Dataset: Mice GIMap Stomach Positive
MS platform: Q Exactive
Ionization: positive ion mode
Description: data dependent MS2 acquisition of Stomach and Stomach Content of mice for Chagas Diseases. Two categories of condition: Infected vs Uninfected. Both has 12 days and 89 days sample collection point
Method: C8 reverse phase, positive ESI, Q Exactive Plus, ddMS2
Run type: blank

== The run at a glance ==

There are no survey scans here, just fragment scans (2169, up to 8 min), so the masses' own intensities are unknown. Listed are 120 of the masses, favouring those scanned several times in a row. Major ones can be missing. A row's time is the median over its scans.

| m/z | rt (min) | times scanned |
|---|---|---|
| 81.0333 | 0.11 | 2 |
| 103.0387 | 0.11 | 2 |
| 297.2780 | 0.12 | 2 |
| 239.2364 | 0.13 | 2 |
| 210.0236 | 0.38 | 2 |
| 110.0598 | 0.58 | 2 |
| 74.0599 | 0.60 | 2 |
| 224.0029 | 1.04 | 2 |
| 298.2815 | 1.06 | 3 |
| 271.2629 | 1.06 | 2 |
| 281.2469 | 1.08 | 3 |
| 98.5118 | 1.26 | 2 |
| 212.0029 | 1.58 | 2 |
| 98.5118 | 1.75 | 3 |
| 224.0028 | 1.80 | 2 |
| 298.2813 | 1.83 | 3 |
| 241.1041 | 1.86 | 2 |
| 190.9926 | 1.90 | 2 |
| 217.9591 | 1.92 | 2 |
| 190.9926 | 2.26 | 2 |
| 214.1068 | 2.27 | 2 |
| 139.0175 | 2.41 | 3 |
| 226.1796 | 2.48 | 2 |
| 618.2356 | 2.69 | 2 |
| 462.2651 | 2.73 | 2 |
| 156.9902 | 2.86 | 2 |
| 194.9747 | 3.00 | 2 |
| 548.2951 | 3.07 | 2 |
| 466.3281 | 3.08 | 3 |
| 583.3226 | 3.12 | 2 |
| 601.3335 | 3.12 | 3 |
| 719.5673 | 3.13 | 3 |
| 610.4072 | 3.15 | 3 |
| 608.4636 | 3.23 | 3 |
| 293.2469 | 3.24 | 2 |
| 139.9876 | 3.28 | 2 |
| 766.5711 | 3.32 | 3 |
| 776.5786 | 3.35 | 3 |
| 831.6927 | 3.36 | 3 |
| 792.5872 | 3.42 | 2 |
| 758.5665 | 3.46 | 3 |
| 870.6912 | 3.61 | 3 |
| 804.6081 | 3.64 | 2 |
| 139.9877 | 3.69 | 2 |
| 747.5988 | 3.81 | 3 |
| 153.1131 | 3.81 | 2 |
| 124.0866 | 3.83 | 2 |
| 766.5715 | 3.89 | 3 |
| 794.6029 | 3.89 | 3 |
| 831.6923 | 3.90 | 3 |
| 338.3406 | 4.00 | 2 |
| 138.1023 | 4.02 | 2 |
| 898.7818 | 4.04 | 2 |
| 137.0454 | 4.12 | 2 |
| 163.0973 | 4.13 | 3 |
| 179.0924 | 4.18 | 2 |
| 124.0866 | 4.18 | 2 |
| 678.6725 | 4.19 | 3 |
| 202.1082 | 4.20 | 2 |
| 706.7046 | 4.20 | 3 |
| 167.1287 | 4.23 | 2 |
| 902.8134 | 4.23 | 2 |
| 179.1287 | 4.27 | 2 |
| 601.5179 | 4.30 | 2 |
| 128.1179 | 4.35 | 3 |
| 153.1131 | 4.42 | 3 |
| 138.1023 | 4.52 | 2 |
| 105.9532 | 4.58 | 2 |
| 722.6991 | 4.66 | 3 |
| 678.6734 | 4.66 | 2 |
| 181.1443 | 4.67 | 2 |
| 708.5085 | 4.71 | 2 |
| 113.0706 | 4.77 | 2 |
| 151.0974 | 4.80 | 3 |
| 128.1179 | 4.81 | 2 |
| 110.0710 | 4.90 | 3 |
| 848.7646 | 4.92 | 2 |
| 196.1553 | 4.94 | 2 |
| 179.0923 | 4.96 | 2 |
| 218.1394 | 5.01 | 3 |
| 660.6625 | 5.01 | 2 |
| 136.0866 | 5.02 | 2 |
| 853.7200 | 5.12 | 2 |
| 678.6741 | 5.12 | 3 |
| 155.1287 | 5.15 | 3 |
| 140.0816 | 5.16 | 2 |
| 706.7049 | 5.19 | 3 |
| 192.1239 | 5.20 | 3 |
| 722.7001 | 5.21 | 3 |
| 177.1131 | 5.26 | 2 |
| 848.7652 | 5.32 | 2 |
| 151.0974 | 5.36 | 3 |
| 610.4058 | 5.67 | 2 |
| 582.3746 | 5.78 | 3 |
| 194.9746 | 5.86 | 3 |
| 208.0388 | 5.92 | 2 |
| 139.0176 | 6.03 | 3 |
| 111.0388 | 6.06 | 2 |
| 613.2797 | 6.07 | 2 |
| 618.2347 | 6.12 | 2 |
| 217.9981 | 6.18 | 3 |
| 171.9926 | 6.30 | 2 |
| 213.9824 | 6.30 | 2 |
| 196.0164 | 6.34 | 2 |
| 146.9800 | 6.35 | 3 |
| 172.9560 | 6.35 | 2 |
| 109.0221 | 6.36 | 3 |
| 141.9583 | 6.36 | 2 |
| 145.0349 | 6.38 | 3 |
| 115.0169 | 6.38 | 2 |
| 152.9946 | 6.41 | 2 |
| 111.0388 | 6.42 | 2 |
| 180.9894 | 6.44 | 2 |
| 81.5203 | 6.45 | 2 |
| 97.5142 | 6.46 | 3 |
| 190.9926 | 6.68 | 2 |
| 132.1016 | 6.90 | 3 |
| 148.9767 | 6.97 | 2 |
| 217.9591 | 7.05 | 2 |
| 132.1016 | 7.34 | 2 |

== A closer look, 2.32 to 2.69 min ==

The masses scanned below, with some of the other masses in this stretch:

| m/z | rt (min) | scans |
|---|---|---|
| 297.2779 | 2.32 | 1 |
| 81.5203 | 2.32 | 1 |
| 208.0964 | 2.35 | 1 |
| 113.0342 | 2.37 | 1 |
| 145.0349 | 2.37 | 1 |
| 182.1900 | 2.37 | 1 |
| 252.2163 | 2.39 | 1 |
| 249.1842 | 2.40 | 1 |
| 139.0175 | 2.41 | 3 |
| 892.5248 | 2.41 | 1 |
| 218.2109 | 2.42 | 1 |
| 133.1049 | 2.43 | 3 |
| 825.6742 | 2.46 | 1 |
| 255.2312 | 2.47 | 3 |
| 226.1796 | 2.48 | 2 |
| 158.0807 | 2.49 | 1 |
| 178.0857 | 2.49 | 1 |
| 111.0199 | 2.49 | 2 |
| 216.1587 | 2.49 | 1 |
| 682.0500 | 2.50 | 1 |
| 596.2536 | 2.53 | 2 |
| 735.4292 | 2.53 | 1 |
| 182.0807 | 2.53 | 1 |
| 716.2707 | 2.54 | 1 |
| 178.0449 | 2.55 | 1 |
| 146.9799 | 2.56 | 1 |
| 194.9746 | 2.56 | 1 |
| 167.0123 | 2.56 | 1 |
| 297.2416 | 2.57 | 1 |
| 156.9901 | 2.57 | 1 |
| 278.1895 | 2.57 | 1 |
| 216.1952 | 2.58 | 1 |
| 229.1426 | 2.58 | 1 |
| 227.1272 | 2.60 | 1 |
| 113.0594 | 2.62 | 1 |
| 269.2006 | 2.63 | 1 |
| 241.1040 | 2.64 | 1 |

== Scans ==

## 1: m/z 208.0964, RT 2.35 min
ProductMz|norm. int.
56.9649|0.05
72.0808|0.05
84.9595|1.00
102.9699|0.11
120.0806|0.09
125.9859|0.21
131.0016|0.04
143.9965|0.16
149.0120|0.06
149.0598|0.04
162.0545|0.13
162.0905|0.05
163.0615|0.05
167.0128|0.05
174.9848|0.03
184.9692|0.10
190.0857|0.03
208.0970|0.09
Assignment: Tentative composition C11H14NO3+. Much of the strong signal is not assigned to this ion.

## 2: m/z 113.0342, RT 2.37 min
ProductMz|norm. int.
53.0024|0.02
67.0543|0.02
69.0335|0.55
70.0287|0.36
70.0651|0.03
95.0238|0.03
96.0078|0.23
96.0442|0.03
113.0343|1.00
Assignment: The ion is C4H5N2O2+. Estimated probability 1.00.
Assigned peaks:
- m/z 113.0343 C4H5N2O2+ precursor
- m/z 96.0078 C4H2NO2+ (NH3 lost)
- m/z 95.0238 C4H3N2O+ (H2O lost)
- m/z 70.0287 C3H4NO+ (HNCO lost)
- m/z 53.0024 C3HO+ (CH4N2O lost)

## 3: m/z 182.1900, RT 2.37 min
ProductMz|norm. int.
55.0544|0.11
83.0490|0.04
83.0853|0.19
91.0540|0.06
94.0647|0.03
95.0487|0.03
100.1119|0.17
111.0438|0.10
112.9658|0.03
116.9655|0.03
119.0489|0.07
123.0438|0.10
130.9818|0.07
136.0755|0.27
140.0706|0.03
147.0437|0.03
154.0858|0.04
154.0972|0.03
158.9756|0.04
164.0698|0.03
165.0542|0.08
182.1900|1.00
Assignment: The ion is C12H24N+.

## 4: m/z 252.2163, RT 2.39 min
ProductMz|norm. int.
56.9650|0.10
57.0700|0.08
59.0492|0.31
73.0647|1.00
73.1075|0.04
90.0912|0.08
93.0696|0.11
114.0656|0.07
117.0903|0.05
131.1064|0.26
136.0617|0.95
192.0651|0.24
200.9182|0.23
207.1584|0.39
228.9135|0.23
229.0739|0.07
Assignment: Likely formula C12H26O4 ([M+NH4]+, ion C12H30NO4+). Estimated probability 0.76. Class: Organooxygen compounds.
Candidates for C12H26O4 [M+NH4]+, with the chance of each:
- 38% 2-[2-(2-ethoxypropoxy)propoxy]-1-methoxypropane, CCOC(C)COC(C)COC(C)COC
- 17% 1-ethoxy-2-[2-(2-methoxypropoxy)propoxy]propane, CCOCC(C)OCC(C)OCC(C)OC
- 45% not listed
Assigned peaks:
- m/z 207.1584 C10H23O4+ (C2H7N lost)
- m/z 131.1064 C7H15O2+
- m/z 117.0903 C6H13O2+
- m/z 93.0696 C7H9+
- m/z 73.0647 C4H9O+
- m/z 59.0492 C3H7O+
- m/z 57.0700 C4H9+

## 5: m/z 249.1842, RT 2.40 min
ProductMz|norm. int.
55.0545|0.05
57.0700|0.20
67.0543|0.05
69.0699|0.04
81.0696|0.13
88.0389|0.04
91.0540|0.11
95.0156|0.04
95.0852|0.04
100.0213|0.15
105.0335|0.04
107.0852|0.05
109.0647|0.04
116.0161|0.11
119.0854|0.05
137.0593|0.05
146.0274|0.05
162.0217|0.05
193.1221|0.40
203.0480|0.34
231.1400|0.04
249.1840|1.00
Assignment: Likely formula C16H24O2 ([M+H]+, ion C16H25O2+). Estimated probability 0.84.
Assigned peaks:
- m/z 249.1840 C16H25O2+ precursor
- m/z 193.1221 C12H17O2+ (C4H8 lost)
- m/z 137.0593 C8H9O2+
- m/z 119.0854 C9H11+
- m/z 109.0647 C7H9O+
- m/z 107.0852 C8H11+
- m/z 105.0335 C7H5O+
- m/z 95.0852 C7H11+
- m/z 91.0540 C7H7+
- m/z 81.0696 C6H9+
- m/z 69.0699 C5H9+
- m/z 67.0543 C5H7+
- m/z 57.0700 C4H9+
- m/z 55.0545 C4H7+

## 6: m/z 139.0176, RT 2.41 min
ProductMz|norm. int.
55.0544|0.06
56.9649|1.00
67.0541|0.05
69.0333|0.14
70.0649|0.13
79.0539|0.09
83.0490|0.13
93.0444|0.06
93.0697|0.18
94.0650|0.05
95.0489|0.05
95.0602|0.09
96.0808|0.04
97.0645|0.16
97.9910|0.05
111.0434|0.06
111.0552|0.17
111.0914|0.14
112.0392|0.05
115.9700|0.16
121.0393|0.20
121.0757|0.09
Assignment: Small ions: 93.0444 C5H5N2+, 55.0544 C4H7+. No confident formula. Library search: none.

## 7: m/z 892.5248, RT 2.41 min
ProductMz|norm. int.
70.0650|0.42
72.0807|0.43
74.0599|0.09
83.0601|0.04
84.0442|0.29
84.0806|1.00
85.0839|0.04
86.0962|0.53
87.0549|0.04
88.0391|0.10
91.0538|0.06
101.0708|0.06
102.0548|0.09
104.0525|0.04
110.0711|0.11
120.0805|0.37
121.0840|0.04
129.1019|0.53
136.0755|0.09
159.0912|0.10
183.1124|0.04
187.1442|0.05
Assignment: Small ions: 159.0912 C10H11N2+, 136.0755 C8H10NO+, 129.1019 C6H13N2O+, 120.0805 C8H10N+, 110.0711 C5H8N3+, 102.0548 C4H8NO2+, 101.0708 C4H9N2O+, 91.0538 C7H7+, 88.0391 C3H6NO2+, 86.0962 C5H12N+, 84.0806 C5H10N+, 84.0442 C4H6NO+, 74.0599 C3H8NO+, 72.0807 C4H10N+, 70.0650 C4H8N+. Possible markers: 120.0805 (phenylalanine immonium), 86.0962 (leucine or isoleucine immonium), 84.0806 (lysine or pipecolate immonium). No confident formula. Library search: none.

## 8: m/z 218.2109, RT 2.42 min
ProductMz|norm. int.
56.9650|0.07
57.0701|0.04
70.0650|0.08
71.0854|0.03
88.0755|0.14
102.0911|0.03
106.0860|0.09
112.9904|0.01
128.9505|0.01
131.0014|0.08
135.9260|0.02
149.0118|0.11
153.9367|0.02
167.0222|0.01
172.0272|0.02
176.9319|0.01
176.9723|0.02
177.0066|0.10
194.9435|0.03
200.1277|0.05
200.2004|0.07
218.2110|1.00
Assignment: The ion is C12H28NO2+.

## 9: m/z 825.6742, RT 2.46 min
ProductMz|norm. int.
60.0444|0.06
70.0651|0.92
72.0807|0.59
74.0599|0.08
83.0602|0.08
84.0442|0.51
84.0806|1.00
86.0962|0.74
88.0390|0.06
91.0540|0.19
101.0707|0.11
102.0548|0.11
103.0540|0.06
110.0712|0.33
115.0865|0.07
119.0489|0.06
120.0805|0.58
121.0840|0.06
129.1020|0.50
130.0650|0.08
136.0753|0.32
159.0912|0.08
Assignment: Small ions: 159.0912 C10H11N2+, 136.0753 C8H10NO+, 130.0650 C9H8N+, 129.1020 C6H13N2O+, 120.0805 C8H10N+, 115.0865 C5H11N2O+, 110.0712 C5H8N3+, 103.0540 C8H7+, 102.0548 C4H8NO2+, 101.0707 C4H9N2O+, 91.0540 C7H7+, 88.0390 C3H6NO2+, 86.0962 C5H12N+, 84.0806 C5H10N+, 84.0442 C4H6NO+, 83.0602 C4H7N2+, 74.0599 C3H8NO+, 72.0807 C4H10N+, 70.0651 C4H8N+, 60.0444 C2H6NO+. Possible markers: 136.0753 (tyrosine immonium), 120.0805 (phenylalanine immonium), 110.0712 (histidine immonium). No confident formula. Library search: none.

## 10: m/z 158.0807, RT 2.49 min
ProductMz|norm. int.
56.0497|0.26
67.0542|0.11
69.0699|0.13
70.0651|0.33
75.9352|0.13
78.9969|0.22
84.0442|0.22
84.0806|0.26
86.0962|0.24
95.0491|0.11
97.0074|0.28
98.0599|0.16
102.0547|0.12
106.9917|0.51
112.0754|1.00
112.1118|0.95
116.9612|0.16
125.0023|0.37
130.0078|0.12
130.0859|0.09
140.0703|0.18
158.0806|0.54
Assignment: The ion is C7H12NO3+. Estimated probability 0.94.
Assigned peaks:
- m/z 158.0806 C7H12NO3+ precursor
- m/z 140.0703 C7H10NO2+ (H2O lost)
- m/z 130.0859 C6H12NO2+ (CO lost)
- m/z 112.0754 C6H10NO+ (CH2O2 lost)
- m/z 102.0547 C4H8NO2+ (C3H4O lost)
- m/z 98.0599 C5H8NO+ (C2H4O2 lost)
- m/z 95.0491 C6H7O+ (CH5NO2 lost)
- m/z 86.0962 C5H12N+ (C2O3 lost)
- m/z 84.0806 C5H10N+ (C2H2O3 lost)
- m/z 84.0442 C4H6NO+ (C3H6O2 lost)
- m/z 70.0651 C4H8N+ (C3H4O3 lost)
- m/z 69.0699 C5H9+ (C2H3NO3 lost)
- m/z 67.0542 C5H7+ (C2H5NO3 lost)
- m/z 56.0497 C3H6N+

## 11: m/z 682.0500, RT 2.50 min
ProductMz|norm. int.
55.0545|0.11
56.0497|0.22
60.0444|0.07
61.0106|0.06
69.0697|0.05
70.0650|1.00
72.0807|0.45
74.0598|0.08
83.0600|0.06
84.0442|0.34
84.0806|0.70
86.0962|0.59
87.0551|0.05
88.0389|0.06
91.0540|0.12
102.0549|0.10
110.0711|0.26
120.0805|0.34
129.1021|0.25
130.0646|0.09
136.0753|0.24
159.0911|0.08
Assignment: Small ions: 159.0911 C10H11N2+, 136.0753 C8H10NO+, 130.0646 C9H8N+, 129.1021 C6H13N2O+, 120.0805 C8H10N+, 110.0711 C5H8N3+, 102.0549 C4H8NO2+, 91.0540 C7H7+, 88.0389 C3H6NO2+, 86.0962 C5H12N+, 84.0806 C5H10N+, 84.0442 C4H6NO+, 83.0600 C4H7N2+, 74.0598 C3H8NO+, 72.0807 C4H10N+, 70.0650 C4H8N+, 60.0444 C2H6NO+, 56.0497 C3H6N+, 55.0545 C4H7+. Possible markers: 136.0753 (tyrosine immonium), 120.0805 (phenylalanine immonium), 110.0711 (histidine immonium). No confident formula. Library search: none.

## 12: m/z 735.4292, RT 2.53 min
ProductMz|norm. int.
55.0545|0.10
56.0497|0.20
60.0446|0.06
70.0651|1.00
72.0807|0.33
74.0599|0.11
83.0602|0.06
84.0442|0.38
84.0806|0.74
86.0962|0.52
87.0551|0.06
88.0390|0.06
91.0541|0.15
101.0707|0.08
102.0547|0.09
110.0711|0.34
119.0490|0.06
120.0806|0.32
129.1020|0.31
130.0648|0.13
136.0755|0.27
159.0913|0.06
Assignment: Small ions: 159.0913 C10H11N2+, 136.0755 C8H10NO+, 130.0648 C9H8N+, 129.1020 C6H13N2O+, 120.0806 C8H10N+, 110.0711 C5H8N3+, 102.0547 C4H8NO2+, 101.0707 C4H9N2O+, 91.0541 C7H7+, 88.0390 C3H6NO2+, 87.0551 C3H7N2O+, 86.0962 C5H12N+, 84.0806 C5H10N+, 84.0442 C4H6NO+, 83.0602 C4H7N2+, 74.0599 C3H8NO+, 72.0807 C4H10N+, 70.0651 C4H8N+, 60.0446 C2H6NO+, 56.0497 C3H6N+, 55.0545 C4H7+. Possible markers: 136.0755 (tyrosine immonium), 120.0806 (phenylalanine immonium), 110.0711 (histidine immonium). No confident formula. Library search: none.

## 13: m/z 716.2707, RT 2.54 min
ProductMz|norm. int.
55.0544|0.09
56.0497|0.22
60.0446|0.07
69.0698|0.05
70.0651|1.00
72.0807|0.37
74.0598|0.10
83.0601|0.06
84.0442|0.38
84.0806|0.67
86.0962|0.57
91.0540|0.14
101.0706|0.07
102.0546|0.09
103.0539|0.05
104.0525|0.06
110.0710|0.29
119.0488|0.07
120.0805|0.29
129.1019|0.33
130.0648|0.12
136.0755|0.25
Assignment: Ion C27H46N3O19+; neutral C27H45N3O19, RDBE 7; structure open.
Assigned peaks:
- m/z 136.0755 C8H10NO+
- m/z 130.0648 C9H8N+
- m/z 129.1019 C6H13N2O+
- m/z 120.0805 C8H10N+
- m/z 119.0488 C8H7O+
- m/z 110.0710 C5H8N3+
- m/z 103.0539 C8H7+
- m/z 102.0546 C4H8NO2+
- m/z 101.0706 C4H9N2O+
- m/z 91.0540 C7H7+
- m/z 86.0962 C5H12N+
- m/z 84.0806 C5H10N+
- m/z 84.0442 C4H6NO+
- m/z 83.0601 C4H7N2+
- m/z 74.0598 C3H8NO+
- m/z 72.0807 C4H10N+
- m/z 70.0651 C4H8N+
- m/z 69.0698 C5H9+
- m/z 60.0446 C2H6NO+
- m/z 56.0497 C3H6N+
- m/z 55.0544 C4H7+

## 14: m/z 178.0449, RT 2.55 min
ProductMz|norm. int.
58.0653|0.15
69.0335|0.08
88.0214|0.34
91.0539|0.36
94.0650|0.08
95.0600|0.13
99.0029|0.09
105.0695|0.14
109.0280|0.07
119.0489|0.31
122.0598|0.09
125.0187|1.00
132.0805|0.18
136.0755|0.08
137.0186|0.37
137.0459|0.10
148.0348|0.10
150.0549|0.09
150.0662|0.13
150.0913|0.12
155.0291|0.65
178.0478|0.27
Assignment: Losses from the precursor: CH2O to 148.0348. Small ions: 105.0695 C8H9+, 91.0539 C7H7+. Possible markers: 91.0539 (benzyl or tropylium). No confident formula. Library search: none.

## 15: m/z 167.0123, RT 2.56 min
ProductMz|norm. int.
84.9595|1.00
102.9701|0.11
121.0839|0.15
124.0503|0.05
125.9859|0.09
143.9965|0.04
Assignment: Likely inorganic or metal-containing ion. Estimated probability 0.80.

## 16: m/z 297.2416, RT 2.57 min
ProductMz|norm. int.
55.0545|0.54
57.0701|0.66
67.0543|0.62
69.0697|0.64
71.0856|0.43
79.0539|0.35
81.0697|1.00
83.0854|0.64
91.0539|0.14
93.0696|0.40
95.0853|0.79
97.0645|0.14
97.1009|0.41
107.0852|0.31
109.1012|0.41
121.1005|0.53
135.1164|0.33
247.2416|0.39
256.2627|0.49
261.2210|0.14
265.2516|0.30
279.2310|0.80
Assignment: The ion is C18H33O3+. Estimated probability 1.00.
Assigned peaks:
- m/z 279.2310 C18H31O2+ (H2O lost)
- m/z 261.2210 C18H29O+ (2 H2O lost)
- m/z 135.1164 C10H15+
- m/z 121.1005 C9H13+
- m/z 109.1012 C8H13+
- m/z 107.0852 C8H11+
- m/z 97.1009 C7H13+
- m/z 97.0645 C6H9O+
- m/z 95.0853 C7H11+
- m/z 93.0696 C7H9+
- m/z 91.0539 C7H7+
- m/z 83.0854 C6H11+
- m/z 81.0697 C6H9+
- m/z 79.0539 C6H7+
- m/z 71.0856 C5H11+
- m/z 69.0697 C5H9+
- m/z 67.0543 C5H7+
- m/z 57.0701 C4H9+
- m/z 55.0545 C4H7+

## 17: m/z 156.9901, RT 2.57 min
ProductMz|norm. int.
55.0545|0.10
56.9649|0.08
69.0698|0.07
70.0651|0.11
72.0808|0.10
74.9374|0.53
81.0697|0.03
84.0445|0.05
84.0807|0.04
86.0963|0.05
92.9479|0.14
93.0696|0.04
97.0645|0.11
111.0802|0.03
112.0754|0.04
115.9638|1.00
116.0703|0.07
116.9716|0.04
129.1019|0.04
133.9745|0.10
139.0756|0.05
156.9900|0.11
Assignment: Likely inorganic or metal-containing ion. Estimated probability 0.80.

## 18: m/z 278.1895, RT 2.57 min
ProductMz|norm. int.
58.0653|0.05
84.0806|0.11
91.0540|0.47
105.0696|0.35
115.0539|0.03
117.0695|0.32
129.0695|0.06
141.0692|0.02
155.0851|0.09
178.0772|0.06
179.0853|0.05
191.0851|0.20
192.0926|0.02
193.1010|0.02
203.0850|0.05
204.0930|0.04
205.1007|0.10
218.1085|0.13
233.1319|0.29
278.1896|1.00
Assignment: Neutral formula C20H23N ([M+H]+); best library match Amitriptyline, SMILES CN(C)CCC=C1c2ccccc2CCc2ccccc21. (Benzenoids > Dibenzocycloheptenes).
Assigned peaks:
- m/z 278.1896 C20H24N+ precursor
- m/z 233.1319 C18H17+ (C2H7N lost)
- m/z 218.1085 C17H14+•
- m/z 205.1007 C16H13+ from *C=C1c2ccccc2CCc2ccccc21
- m/z 193.1010 C15H13+ (C5H11N lost)
- m/z 191.0851 C15H11+ (C5H13N lost)
- m/z 179.0853 C14H11+ (C6H13N lost)
- m/z 178.0772 C14H10+•
- m/z 155.0851 C12H11+
- m/z 141.0692 C11H9+
- m/z 129.0695 C10H9+
- m/z 117.0695 C9H9+
- m/z 115.0539 C9H7+
- m/z 105.0696 C8H9+
- m/z 91.0540 C7H7+ benzyl/tropylium
- m/z 84.0806 C5H10N+
- m/z 58.0653 C3H8N+ dimethyliminium

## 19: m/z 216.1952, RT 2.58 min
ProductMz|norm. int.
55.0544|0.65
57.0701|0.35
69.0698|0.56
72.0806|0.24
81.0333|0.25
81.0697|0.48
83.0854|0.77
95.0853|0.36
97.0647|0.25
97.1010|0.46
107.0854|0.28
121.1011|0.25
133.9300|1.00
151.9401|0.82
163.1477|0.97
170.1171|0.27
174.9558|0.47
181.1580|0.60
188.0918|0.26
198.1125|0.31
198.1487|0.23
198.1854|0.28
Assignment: The ion is C12H26NO2+. Estimated probability 1.00.
Candidates for C12H25NO2 [M+H]+, with the chance of each:
- 14% 12-hydroxydodecanamide, NC(=O)CCCCCCCCCCCO
- 7% 3-hydroxydodecanamide, CCCCCCCCCC(O)CC(N)=O
- 79% not listed
Assigned peaks:
- m/z 198.1854 C12H24NO+ (H2O lost)
- m/z 181.1580 C12H21O+ (H2O + NH3 lost)
- m/z 163.1477 C12H19+ (2 H2O + NH3 lost)
- m/z 121.1011 C9H13+
- m/z 107.0854 C8H11+
- m/z 97.1010 C7H13+
- m/z 97.0647 C6H9O+
- m/z 95.0853 C7H11+
- m/z 83.0854 C6H11+
- m/z 81.0697 C6H9+
- m/z 81.0333 C5H5O+
- m/z 72.0806 C4H10N+
- m/z 69.0698 C5H9+
- m/z 57.0701 C4H9+
- m/z 55.0544 C4H7+

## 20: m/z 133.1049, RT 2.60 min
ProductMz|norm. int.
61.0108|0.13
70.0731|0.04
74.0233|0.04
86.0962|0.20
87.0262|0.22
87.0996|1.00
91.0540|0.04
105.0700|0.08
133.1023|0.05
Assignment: Losses from the precursor: CH2O2 to 87.0996. No confident formula. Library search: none.

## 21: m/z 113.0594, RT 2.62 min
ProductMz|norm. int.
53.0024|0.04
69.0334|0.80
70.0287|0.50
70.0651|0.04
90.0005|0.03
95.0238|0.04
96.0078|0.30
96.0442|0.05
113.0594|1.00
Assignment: The ion is C6H9O2+. Estimated probability 0.99. Class: Carboxylic acids and derivatives.
Candidates for C6H10O3 [M+H-H2O]+, with the chance of each:
- 31% (Hydroxyethyl)methacrylate, C=C(C)C(=O)OCCO
- 69% not listed
Assigned peaks:
- m/z 113.0594 C6H9O2+ precursor
- m/z 69.0334 C4H5O+ (C2H4O lost)
- m/z 53.0024 C3HO+ (C3H8O lost)

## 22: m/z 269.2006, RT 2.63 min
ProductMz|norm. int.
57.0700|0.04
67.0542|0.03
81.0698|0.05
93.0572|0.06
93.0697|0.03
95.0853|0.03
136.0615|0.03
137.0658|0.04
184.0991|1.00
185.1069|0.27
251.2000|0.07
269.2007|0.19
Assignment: Formula C18H24N2, ion [M+H]+. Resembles 6PPD (CC(C)CC(C)Nc1ccc(Nc2ccccc2)cc1) but not peak for peak; possibly an isomer.
Assigned peaks:
- m/z 269.2007 C18H25N2+ precursor
- m/z 185.1069 C12H13N2+ (C6H12 lost)
- m/z 184.0991 C12H12N2+•

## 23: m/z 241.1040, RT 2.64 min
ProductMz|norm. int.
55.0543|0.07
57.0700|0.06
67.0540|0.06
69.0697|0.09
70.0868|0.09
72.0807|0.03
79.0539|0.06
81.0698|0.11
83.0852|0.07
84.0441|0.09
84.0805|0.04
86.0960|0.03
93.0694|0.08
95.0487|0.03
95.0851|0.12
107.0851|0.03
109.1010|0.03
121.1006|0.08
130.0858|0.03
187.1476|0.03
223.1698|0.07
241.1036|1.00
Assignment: Small ions: 130.0858 C6H12NO2+, 109.1010 C8H13+, 95.0851 C7H11+, 86.0960 C5H12N+, 84.0805 C5H10N+, 84.0441 C4H6NO+, 83.0852 C6H11+, 81.0698 C6H9+, 79.0539 C6H7+, 72.0807 C4H10N+, 69.0697 C5H9+, 67.0540 C5H7+, 57.0700 C4H9+, 55.0543 C4H7+. Possible markers: 86.0960 (leucine or isoleucine immonium), 84.0805 (lysine or pipecolate immonium), 84.0441 (glutamate or glutamine fragment). No confident formula. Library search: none.

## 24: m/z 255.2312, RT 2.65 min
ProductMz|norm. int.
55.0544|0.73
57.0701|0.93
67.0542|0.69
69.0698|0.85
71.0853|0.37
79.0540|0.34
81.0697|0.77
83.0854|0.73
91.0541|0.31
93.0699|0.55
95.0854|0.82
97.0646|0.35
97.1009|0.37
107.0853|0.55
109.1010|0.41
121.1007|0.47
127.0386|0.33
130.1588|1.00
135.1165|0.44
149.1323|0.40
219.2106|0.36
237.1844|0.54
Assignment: Losses from the precursor: 2 H2O to 219.2106. Small ions: 109.1010 C8H13+, 97.1009 C7H13+, 97.0646 C6H9O+, 95.0854 C7H11+, 83.0854 C6H11+, 81.0697 C6H9+, 71.0853 C5H11+, 69.0698 C5H9+, 67.0542 C5H7+, 57.0701 C4H9+, 55.0544 C4H7+. No confident formula. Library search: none.

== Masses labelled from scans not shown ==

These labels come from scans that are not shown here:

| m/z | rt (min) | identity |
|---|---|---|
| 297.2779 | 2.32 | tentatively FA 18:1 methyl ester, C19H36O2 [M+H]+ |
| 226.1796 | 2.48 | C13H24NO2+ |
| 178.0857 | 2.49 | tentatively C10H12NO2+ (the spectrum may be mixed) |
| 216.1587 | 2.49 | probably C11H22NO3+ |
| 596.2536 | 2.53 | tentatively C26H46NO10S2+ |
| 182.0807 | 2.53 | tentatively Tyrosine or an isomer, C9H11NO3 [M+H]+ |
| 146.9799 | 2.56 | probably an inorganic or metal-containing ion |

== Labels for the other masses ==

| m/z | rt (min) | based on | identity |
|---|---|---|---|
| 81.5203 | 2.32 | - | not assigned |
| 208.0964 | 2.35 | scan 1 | tentatively C11H14NO3+ (the spectrum may be mixed) |
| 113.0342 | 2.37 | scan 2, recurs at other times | C4H5N2O2+ (perhaps background, or a peak's tail) |
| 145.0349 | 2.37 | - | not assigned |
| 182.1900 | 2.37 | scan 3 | probably C12H24N+ |
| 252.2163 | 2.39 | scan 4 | probably C12H26O4 [M+NH4]+ |
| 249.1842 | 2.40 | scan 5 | probably C16H24O2 [M+H]+ |
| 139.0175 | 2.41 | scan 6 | not assigned |
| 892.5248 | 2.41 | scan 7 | not assigned |
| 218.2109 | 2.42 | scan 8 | probably C12H28NO2+ |
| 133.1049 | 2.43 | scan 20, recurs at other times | not assigned (perhaps background, or a peak's tail) |
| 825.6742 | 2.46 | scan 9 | not assigned |
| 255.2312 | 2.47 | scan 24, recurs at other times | not assigned (perhaps background, or a peak's tail) |
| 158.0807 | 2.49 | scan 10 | C7H12NO3+ |
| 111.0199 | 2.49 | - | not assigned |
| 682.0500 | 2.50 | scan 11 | not assigned |
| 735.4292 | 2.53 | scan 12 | not assigned |
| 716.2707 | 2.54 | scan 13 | C27H46N3O19+ |
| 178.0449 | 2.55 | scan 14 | not assigned |
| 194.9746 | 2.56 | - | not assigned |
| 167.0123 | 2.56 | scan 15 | probably an inorganic or metal-containing ion |
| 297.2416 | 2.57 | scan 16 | C18H33O3+ |
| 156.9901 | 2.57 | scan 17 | probably an inorganic or metal-containing ion |
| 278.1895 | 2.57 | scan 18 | putatively Amitriptyline, C20H23N [M+H]+ |
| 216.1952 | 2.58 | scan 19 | C12H26NO2+ |
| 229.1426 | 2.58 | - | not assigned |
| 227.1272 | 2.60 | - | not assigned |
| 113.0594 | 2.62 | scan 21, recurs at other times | C6H9O2+ (perhaps background, or a peak's tail) |
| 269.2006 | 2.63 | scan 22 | tentatively 6PPD or an isomer, C18H24N2 [M+H]+, usually a lab contaminant |
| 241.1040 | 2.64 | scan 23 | not assigned |